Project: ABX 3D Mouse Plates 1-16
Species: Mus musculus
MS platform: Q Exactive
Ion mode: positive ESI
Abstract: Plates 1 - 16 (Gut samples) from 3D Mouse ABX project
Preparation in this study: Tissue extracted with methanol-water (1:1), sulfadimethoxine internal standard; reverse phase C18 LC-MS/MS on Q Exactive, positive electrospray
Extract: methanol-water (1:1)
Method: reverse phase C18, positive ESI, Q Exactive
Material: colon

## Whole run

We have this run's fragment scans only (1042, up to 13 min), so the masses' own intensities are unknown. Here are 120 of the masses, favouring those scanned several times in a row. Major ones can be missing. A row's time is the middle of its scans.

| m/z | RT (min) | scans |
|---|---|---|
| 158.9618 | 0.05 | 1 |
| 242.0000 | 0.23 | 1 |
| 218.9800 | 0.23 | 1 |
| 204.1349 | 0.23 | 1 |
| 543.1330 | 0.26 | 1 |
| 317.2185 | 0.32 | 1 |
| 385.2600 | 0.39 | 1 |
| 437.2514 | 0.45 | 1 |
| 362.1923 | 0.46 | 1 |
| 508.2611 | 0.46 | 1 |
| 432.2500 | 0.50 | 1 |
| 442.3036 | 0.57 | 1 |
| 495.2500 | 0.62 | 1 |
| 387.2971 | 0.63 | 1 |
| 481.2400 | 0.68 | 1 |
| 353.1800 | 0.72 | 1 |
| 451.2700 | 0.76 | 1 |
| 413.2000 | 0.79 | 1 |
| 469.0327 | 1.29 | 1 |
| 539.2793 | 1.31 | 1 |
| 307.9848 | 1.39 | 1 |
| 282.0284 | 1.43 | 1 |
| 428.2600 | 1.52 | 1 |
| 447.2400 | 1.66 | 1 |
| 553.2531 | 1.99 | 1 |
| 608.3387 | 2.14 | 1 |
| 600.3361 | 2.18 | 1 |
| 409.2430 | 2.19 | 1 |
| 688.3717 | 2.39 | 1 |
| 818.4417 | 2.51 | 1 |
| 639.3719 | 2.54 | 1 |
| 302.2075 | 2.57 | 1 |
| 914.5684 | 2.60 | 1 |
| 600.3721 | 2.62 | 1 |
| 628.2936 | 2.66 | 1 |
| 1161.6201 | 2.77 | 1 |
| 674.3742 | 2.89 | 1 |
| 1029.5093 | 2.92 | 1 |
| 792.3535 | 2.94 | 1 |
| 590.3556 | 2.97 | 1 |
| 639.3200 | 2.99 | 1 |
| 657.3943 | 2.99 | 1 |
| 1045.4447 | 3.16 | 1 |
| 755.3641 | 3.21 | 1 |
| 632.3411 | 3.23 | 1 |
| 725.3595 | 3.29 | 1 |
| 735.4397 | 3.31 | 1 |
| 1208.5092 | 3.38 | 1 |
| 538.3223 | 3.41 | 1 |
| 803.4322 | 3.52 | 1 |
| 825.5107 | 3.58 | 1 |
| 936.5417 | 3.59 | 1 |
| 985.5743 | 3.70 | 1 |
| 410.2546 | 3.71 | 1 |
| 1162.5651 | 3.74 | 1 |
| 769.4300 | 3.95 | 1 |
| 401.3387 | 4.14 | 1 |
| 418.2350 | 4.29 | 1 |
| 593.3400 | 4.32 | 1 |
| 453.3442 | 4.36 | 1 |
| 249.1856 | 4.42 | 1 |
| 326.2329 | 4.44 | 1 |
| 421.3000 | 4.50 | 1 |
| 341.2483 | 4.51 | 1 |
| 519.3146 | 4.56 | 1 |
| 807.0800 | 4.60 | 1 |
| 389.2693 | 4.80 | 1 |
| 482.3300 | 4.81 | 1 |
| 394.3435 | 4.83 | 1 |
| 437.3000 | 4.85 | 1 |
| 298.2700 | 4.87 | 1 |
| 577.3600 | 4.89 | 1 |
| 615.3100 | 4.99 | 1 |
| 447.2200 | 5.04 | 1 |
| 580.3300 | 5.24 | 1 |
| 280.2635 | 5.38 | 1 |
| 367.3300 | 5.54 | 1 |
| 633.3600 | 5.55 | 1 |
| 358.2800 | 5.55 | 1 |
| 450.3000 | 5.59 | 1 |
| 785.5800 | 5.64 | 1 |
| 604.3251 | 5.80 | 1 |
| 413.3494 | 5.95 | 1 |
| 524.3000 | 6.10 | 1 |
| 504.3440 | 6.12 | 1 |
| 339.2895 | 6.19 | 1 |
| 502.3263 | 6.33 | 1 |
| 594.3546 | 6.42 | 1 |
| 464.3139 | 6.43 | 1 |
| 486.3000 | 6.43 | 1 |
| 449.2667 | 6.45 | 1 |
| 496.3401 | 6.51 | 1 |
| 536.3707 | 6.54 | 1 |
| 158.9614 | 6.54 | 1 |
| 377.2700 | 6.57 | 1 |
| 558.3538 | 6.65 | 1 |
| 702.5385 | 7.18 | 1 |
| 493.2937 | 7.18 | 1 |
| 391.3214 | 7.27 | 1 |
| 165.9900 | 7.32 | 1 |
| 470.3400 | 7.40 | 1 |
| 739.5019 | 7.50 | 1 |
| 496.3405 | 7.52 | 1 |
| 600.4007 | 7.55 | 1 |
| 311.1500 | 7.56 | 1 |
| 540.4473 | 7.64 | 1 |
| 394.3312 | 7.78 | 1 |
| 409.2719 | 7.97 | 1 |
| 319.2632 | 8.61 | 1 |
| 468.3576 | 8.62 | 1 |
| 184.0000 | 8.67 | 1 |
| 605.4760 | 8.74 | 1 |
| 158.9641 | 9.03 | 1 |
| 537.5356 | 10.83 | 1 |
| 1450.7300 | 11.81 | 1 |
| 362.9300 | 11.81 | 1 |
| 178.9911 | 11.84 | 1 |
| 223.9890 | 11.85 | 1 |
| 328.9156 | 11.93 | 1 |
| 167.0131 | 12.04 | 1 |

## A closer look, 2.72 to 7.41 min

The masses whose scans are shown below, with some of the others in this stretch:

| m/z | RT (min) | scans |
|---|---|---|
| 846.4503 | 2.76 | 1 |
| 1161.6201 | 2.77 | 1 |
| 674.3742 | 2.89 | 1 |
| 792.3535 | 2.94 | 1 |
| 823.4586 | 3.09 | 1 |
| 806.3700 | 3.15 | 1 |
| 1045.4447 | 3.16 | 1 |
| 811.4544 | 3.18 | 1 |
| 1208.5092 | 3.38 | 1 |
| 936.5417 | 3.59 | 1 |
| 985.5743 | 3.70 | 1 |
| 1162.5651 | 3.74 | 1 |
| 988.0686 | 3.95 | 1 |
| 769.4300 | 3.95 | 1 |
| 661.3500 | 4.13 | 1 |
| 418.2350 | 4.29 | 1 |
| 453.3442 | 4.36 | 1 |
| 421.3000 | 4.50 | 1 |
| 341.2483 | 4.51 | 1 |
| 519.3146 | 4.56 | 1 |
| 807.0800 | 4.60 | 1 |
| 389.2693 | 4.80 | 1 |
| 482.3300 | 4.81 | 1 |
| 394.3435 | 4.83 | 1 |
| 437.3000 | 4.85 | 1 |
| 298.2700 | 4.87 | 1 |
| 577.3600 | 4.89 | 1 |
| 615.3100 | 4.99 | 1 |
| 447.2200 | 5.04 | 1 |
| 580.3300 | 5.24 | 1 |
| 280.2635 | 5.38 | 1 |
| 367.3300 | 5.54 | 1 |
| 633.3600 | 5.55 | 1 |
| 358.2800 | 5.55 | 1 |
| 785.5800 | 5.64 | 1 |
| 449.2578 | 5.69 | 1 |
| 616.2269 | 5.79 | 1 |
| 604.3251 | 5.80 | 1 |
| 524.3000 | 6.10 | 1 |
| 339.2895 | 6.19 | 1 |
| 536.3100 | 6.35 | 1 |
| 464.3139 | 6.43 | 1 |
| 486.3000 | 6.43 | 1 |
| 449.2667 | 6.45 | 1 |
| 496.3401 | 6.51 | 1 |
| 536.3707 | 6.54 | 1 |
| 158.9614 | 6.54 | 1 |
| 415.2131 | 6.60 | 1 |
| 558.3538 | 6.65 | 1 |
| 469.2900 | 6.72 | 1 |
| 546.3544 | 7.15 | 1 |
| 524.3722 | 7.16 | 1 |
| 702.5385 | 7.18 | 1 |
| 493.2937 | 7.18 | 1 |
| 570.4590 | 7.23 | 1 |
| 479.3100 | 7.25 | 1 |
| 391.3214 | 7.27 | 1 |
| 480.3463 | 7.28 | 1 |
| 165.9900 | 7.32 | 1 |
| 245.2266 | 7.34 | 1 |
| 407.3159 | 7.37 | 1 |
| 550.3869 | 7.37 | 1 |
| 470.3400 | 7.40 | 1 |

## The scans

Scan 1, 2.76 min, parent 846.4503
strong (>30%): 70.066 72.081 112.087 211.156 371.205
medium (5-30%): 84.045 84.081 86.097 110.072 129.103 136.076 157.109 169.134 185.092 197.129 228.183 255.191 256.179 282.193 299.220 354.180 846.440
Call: Best ion formula, uncertain: C36H62N9O14+. What was isolated is the M+2 isotope of that ion.

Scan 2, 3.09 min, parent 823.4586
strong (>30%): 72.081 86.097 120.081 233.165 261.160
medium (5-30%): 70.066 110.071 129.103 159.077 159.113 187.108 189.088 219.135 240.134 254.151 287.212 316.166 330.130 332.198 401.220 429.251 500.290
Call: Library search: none. No confident formula. Fragments with one fitting formula: 129.103 C6H13N2O+, 120.081 C8H10N+, 110.071 C5H8N3+, 86.097 C5H12N+, 72.081 C4H10N+, 70.066 C4H8N+.

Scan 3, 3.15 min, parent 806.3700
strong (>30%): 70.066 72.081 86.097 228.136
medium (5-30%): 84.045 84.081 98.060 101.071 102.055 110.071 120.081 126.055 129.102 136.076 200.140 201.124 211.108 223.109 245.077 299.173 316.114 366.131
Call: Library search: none. No confident formula. Fragments with one fitting formula: 136.076 C8H10NO+, 120.081 C8H10N+, 110.071 C5H8N3+, 102.055 C4H8NO2+, 101.071 C4H9N2O+, 98.060 C5H8NO+, 86.097 C5H12N+, 84.081 C5H10N+, 84.045 C4H6NO+, 72.081 C4H10N+, 70.066 C4H8N+.

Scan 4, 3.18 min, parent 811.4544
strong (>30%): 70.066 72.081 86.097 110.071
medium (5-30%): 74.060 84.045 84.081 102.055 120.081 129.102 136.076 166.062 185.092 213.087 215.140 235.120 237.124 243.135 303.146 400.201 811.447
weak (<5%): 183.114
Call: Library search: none. No confident formula. Fragments with one fitting formula: 136.076 C8H10NO+, 120.081 C8H10N+, 110.071 C5H8N3+, 102.055 C4H8NO2+, 86.097 C5H12N+, 84.081 C5H10N+, 84.045 C4H6NO+, 74.060 C3H8NO+, 72.081 C4H10N+, 70.066 C4H8N+.

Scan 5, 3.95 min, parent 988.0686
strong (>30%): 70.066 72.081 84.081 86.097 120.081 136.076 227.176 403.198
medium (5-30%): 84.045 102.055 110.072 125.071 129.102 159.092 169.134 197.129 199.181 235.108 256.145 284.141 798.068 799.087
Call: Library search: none. No confident formula. Fragments with one fitting formula: 169.134 C9H17N2O+, 159.092 C10H11N2+, 120.081 C8H10N+, 102.055 C4H8NO2+, 86.097 C5H12N+, 84.081 C5H10N+, 84.045 C4H6NO+, 72.081 C4H10N+, 70.066 C4H8N+.

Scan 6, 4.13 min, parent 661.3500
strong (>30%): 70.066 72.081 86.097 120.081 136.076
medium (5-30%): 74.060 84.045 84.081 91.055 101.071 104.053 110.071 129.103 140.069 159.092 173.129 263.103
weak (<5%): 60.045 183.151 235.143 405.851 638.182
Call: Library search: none. No confident formula. Fragments with one fitting formula: 159.092 C10H11N2+, 136.076 C8H10NO+, 129.103 C6H13N2O+, 120.081 C8H10N+, 110.071 C5H8N3+, 101.071 C4H9N2O+, 91.055 C7H7+, 86.097 C5H12N+, 84.081 C5H10N+, 84.045 C4H6NO+, 74.060 C3H8NO+, 72.081 C4H10N+, 70.066 C4H8N+.

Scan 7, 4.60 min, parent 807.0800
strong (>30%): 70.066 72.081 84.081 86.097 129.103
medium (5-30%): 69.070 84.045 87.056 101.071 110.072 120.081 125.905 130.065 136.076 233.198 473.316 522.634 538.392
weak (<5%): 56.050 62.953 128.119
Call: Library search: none. No confident formula. Fragments with one fitting formula: 136.076 C8H10NO+, 130.065 C9H8N+, 129.103 C6H13N2O+, 120.081 C8H10N+, 101.071 C4H9N2O+, 87.056 C3H7N2O+, 86.097 C5H12N+, 84.081 C5H10N+, 84.045 C4H6NO+, 72.081 C4H10N+, 70.066 C4H8N+, 69.070 C5H9+.

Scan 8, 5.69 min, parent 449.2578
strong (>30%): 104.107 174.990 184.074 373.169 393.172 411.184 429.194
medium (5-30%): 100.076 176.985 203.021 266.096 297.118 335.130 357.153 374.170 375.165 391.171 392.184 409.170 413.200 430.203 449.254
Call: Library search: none. No confident formula. Fragments with one fitting formula: 104.107 C5H14NO+.

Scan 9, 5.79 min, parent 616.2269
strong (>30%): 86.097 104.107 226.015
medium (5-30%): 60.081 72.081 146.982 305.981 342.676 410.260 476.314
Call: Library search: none. No confident formula. Fragments with one fitting formula: 104.107 C5H14NO+, 86.097 C5H12N+, 72.081 C4H10N+, 60.081 C3H10N+.

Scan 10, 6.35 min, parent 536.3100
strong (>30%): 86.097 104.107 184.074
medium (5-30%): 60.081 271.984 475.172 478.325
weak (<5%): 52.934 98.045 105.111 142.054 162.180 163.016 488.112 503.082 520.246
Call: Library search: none. No confident formula. Fragments with one fitting formula: 104.107 C5H14NO+, 86.097 C5H12N+, 60.081 C3H10N+.

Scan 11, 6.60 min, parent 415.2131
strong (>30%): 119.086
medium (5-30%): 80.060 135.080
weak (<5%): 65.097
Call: Best ion formula, uncertain: C24H31O6+.
Chance of each structure:
- Dimethyldibenzylidene sorbitol, Cc1ccc(C2OC3COC(c4ccc(C)c(C)c4)OC3C(C(O)CO)O2)cc1C as [M+H]+ 0.24
- CCc1ccc(C2OC3COC(c4ccc(CC)cc4)OC3C(C(O)CO)O2)cc1 as [M+H]+ 0.06
- Schizandrin, COc1cc2c(c(OC)c1OC)-c1c(cc(OC)c(OC)c1OC)CC(C)(O)C(C)C2 as [M+H-H2O]+ 0.04
- not listed 0.66
Peak formulas, by exact mass:
- 119.086 = C9H11+
- 135.080 = C9H11O+

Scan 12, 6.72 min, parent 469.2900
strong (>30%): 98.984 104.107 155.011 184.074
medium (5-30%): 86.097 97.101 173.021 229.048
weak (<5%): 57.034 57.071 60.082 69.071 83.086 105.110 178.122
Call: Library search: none. No confident formula. Fragments with one fitting formula: 104.107 C5H14NO+, 97.101 C7H13+, 86.097 C5H12N+.

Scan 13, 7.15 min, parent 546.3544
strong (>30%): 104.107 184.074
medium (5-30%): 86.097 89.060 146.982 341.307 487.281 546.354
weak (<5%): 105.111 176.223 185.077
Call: [M+Na]+ of LPC 18:0, C26H54NO7P; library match, given at the level the spectrum supports.
Peak formulas, by exact mass:
- 86.097 = C5H12N+
- 104.107 = C5H14NO+
- 146.982 = C2H5NaO4P+
- 341.307 = C21H41O3+
- 487.281 = C23H45NaO7P+ (loss of C3H9N)
- 546.354 = precursor

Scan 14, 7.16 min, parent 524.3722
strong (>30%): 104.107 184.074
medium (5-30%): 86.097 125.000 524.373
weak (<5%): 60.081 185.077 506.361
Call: Elutes with scan 13, and together they fit one molecule, C26H54NO7P, as [M+Na]+ there and [M+H]+ here. LPC 18:0, C26H54NO7P, [M+H]+; lysophosphatidylcholine by its class-specific fragments. Branching and the place of the chain on the backbone are not determined.
Peak formulas, by exact mass:
- 86.097 = C5H12N+
- 104.107 = C5H14NO+
- 125.000 = C2H6O4P+
- 184.074 = C5H15NO4P+
- 524.373 = precursor

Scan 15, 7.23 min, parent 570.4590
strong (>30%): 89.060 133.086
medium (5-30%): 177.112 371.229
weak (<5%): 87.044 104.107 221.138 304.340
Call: Ion C29H64NO9+, likely [M+NH4]+ of C29H60O9; structure open. Likely class: Organooxygen compounds.
Chance of each structure for C29H60O9 [M+NH4]+:
- CCCCCCCCCCCC(C)OCCOCCOCCOCCOCCOCCOCCOCCO 0.26
- CCCCCCCCCCCCCOCCOCCOCCOCCOCCOCCOCCOCCO 0.14
- CCCCCCCCCCC(CC)OCCOCCOCCOCCOCCOCCOCCOCCO (in silico) 0.04
- CCCCCCC(CCCCCC)OCCOCCOCCOCCOCCOCCOCCOCCO (in silico) 0.03
- not listed 0.53
Peak formulas, by exact mass:
- 89.060 = C4H9O2+
- 133.086 = C6H13O3+
- 177.112 = C8H17O4+
- 371.229 = C16H35O9+

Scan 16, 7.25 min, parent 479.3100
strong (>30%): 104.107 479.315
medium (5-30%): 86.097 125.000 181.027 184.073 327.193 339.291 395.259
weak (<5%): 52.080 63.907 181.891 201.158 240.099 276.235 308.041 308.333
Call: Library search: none. No confident formula. Fragments with one fitting formula: 104.107 C5H14NO+, 86.097 C5H12N+.

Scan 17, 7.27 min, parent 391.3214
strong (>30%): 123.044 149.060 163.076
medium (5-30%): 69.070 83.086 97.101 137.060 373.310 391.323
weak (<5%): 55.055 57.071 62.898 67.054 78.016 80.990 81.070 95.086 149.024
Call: Composition C25H43O3+; not identified further.
Chance of each structure for C25H42O3 [M+H]+:
- 1-(3,5-dihydroxyphenyl)nonadecan-2-one, CCCCCCCCCCCCCCCCCC(=O)Cc1cc(O)cc(O)c1 0.10
- OCCCCCCCCCCC=CCCCCCCCc1cc(O)cc(O)c1 (in silico) 0.03
- not listed 0.87
Peak formulas, by exact mass:
- 69.070 = C5H9+
- 83.086 = C6H11+
- 97.101 = C7H13+
- 123.044 = C7H7O2+
- 137.060 = C8H9O2+
- 149.060 = C9H9O2+
- 163.076 = C10H11O2+
- 373.310 = C25H41O2+ (loss of H2O)
- 391.323 = precursor

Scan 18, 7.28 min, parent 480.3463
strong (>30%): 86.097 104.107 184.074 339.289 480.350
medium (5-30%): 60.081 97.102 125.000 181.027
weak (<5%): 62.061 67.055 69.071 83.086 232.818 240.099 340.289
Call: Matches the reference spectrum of LPC O-16:1: C24H50NO6P, ion [M+H]+. Double-bond position and branching are not determined.
Peak formulas, by exact mass:
- 60.081 = C3H10N+
- 69.071 = C5H9+
- 83.086 = C6H11+
- 86.097 = C5H12N+
- 97.102 = C7H13+
- 104.107 = C5H14NO+
- 125.000 = C2H6O4P+
- 181.027 = C5H10O5P+
- 184.074 = C5H15NO4P+
- 240.099 = C8H19NO5P+
- 339.289 = C21H39O3+
- 480.350 = precursor

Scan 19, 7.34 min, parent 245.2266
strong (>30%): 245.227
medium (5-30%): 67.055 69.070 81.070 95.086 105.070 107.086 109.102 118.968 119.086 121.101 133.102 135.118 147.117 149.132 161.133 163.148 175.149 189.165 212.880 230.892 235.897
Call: Composition C18H29+; not identified further.
Chance of each structure for C18H30O [M+H-H2O]+:
- octadeca-7,9,12,15-tetraen-6-ol, CCC=CCC=CCC=CC=CC(O)CCCCC 0.14
- octadeca-4,6,9,12-tetraen-3-ol, CCCCCC=CCC=CCC=CC=CC(O)CC 0.09
- not listed 0.77
Peak formulas, by exact mass:
- 67.055 = C5H7+
- 69.070 = C5H9+
- 81.070 = C6H9+
- 95.086 = C7H11+
- 105.070 = C8H9+
- 107.086 = C8H11+
- 109.102 = C8H13+
- 119.086 = C9H11+
- 121.101 = C9H13+
- 133.102 = C10H13+
- 135.118 = C10H15+
- 147.117 = C11H15+ (loss of C7H14)
- 149.132 = C11H17+ (loss of C7H12)
- 161.133 = C12H17+ (loss of C6H12)
- 163.148 = C12H19+ (loss of C6H10)
- 175.149 = C13H19+ (loss of C5H10)
- 189.165 = C14H21+ (loss of C4H8)
- 245.227 = precursor

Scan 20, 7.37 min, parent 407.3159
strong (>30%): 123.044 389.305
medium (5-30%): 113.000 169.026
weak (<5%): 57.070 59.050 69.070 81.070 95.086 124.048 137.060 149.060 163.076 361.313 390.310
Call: Ion C25H43O4+, likely [M+H]+ of C25H42O4; structure open.
Chance of each structure for C25H42O4 [M+H]+:
- O=C(O)CCCCCCCCCCCCCCCCCCc1cc(O)cc(O)c1 (in silico) 0.11
- not listed 0.89
Peak formulas, by exact mass:
- 123.044 = C7H7O2+
- 389.305 = C25H41O3+ (loss of H2O)

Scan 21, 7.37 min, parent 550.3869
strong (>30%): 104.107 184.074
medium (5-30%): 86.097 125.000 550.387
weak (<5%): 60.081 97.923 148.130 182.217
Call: Level 3: LPC 20:1 | C28H56NO7P | [M+H]+. Double-bond position and branching are not determined.
Peak formulas, by exact mass:
- 60.081 = C3H10N+
- 86.097 = C5H12N+
- 104.107 = C5H14NO+
- 125.000 = C2H6O4P+
- 184.074 = C5H15NO4P+
- 550.387 = precursor

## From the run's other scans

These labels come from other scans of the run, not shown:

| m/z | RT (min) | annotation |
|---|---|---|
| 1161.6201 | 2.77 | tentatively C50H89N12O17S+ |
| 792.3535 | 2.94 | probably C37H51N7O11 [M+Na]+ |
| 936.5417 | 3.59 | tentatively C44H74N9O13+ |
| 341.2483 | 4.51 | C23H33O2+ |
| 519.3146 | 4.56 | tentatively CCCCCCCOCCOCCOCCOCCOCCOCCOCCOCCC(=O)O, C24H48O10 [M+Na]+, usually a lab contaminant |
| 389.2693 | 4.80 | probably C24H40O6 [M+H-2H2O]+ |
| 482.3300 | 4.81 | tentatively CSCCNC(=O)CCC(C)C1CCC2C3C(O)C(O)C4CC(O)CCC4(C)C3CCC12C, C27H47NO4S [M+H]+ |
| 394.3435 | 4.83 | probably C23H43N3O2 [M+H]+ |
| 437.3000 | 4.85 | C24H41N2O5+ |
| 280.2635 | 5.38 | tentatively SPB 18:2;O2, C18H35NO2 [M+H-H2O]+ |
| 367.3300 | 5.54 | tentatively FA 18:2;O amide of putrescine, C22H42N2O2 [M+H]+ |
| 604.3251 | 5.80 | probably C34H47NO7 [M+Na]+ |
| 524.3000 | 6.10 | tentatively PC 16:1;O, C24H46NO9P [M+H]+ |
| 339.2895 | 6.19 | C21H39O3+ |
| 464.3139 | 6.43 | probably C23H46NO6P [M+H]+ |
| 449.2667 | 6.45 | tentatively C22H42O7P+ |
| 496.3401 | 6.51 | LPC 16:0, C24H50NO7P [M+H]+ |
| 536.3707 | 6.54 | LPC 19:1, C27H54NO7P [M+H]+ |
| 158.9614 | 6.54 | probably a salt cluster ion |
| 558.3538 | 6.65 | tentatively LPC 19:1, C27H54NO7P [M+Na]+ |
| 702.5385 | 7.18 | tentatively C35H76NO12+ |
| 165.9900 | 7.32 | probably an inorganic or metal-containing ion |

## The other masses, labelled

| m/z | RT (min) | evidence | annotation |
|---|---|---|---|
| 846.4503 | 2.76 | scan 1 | perhaps an isotope peak of C36H62N9O14+ |
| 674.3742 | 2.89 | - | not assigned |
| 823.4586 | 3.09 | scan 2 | not assigned |
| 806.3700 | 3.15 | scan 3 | not assigned |
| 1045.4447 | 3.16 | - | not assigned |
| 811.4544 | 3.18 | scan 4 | not assigned |
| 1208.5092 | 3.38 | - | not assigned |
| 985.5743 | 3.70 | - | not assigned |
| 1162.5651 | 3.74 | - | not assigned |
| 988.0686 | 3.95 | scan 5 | not assigned |
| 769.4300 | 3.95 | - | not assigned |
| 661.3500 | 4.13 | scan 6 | not assigned |
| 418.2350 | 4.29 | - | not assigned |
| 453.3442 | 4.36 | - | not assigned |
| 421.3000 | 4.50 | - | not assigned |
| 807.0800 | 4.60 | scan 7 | not assigned |
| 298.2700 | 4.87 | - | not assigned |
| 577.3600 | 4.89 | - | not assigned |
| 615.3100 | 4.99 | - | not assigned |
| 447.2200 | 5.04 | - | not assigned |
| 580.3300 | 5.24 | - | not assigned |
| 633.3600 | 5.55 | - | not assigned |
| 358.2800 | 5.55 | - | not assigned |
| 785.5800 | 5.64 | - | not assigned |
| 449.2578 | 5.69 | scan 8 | not assigned |
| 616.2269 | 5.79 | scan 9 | not assigned |
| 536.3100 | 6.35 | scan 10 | not assigned |
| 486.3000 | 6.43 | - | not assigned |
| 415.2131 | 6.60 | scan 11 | tentatively C24H31O6+ |
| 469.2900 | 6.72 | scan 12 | not assigned |
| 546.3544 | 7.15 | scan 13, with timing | probably [M+Na]+ of the molecule that gives 524.3722 (LPC 18:0) |
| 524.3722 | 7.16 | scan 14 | LPC 18:0, C26H54NO7P [M+H]+ |
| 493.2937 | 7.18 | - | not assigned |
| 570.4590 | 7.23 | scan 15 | probably C29H60O9 [M+NH4]+ |
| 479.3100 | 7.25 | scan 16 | not assigned |
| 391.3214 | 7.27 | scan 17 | C25H43O3+ |
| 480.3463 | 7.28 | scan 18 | putatively LPC O-16:1, C24H50NO6P [M+H]+ |
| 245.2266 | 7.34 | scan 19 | C18H29+ |
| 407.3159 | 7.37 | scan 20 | probably C25H42O4 [M+H]+ |
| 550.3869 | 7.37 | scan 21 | LPC 20:1, C28H56NO7P [M+H]+ |
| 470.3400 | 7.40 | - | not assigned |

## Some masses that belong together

- At 7.16 min, 2 masses probably come from one molecule, LPC 18:0 (C26H54NO7P): 524.3722 [M+H]+ and 546.3544 [M+Na]+.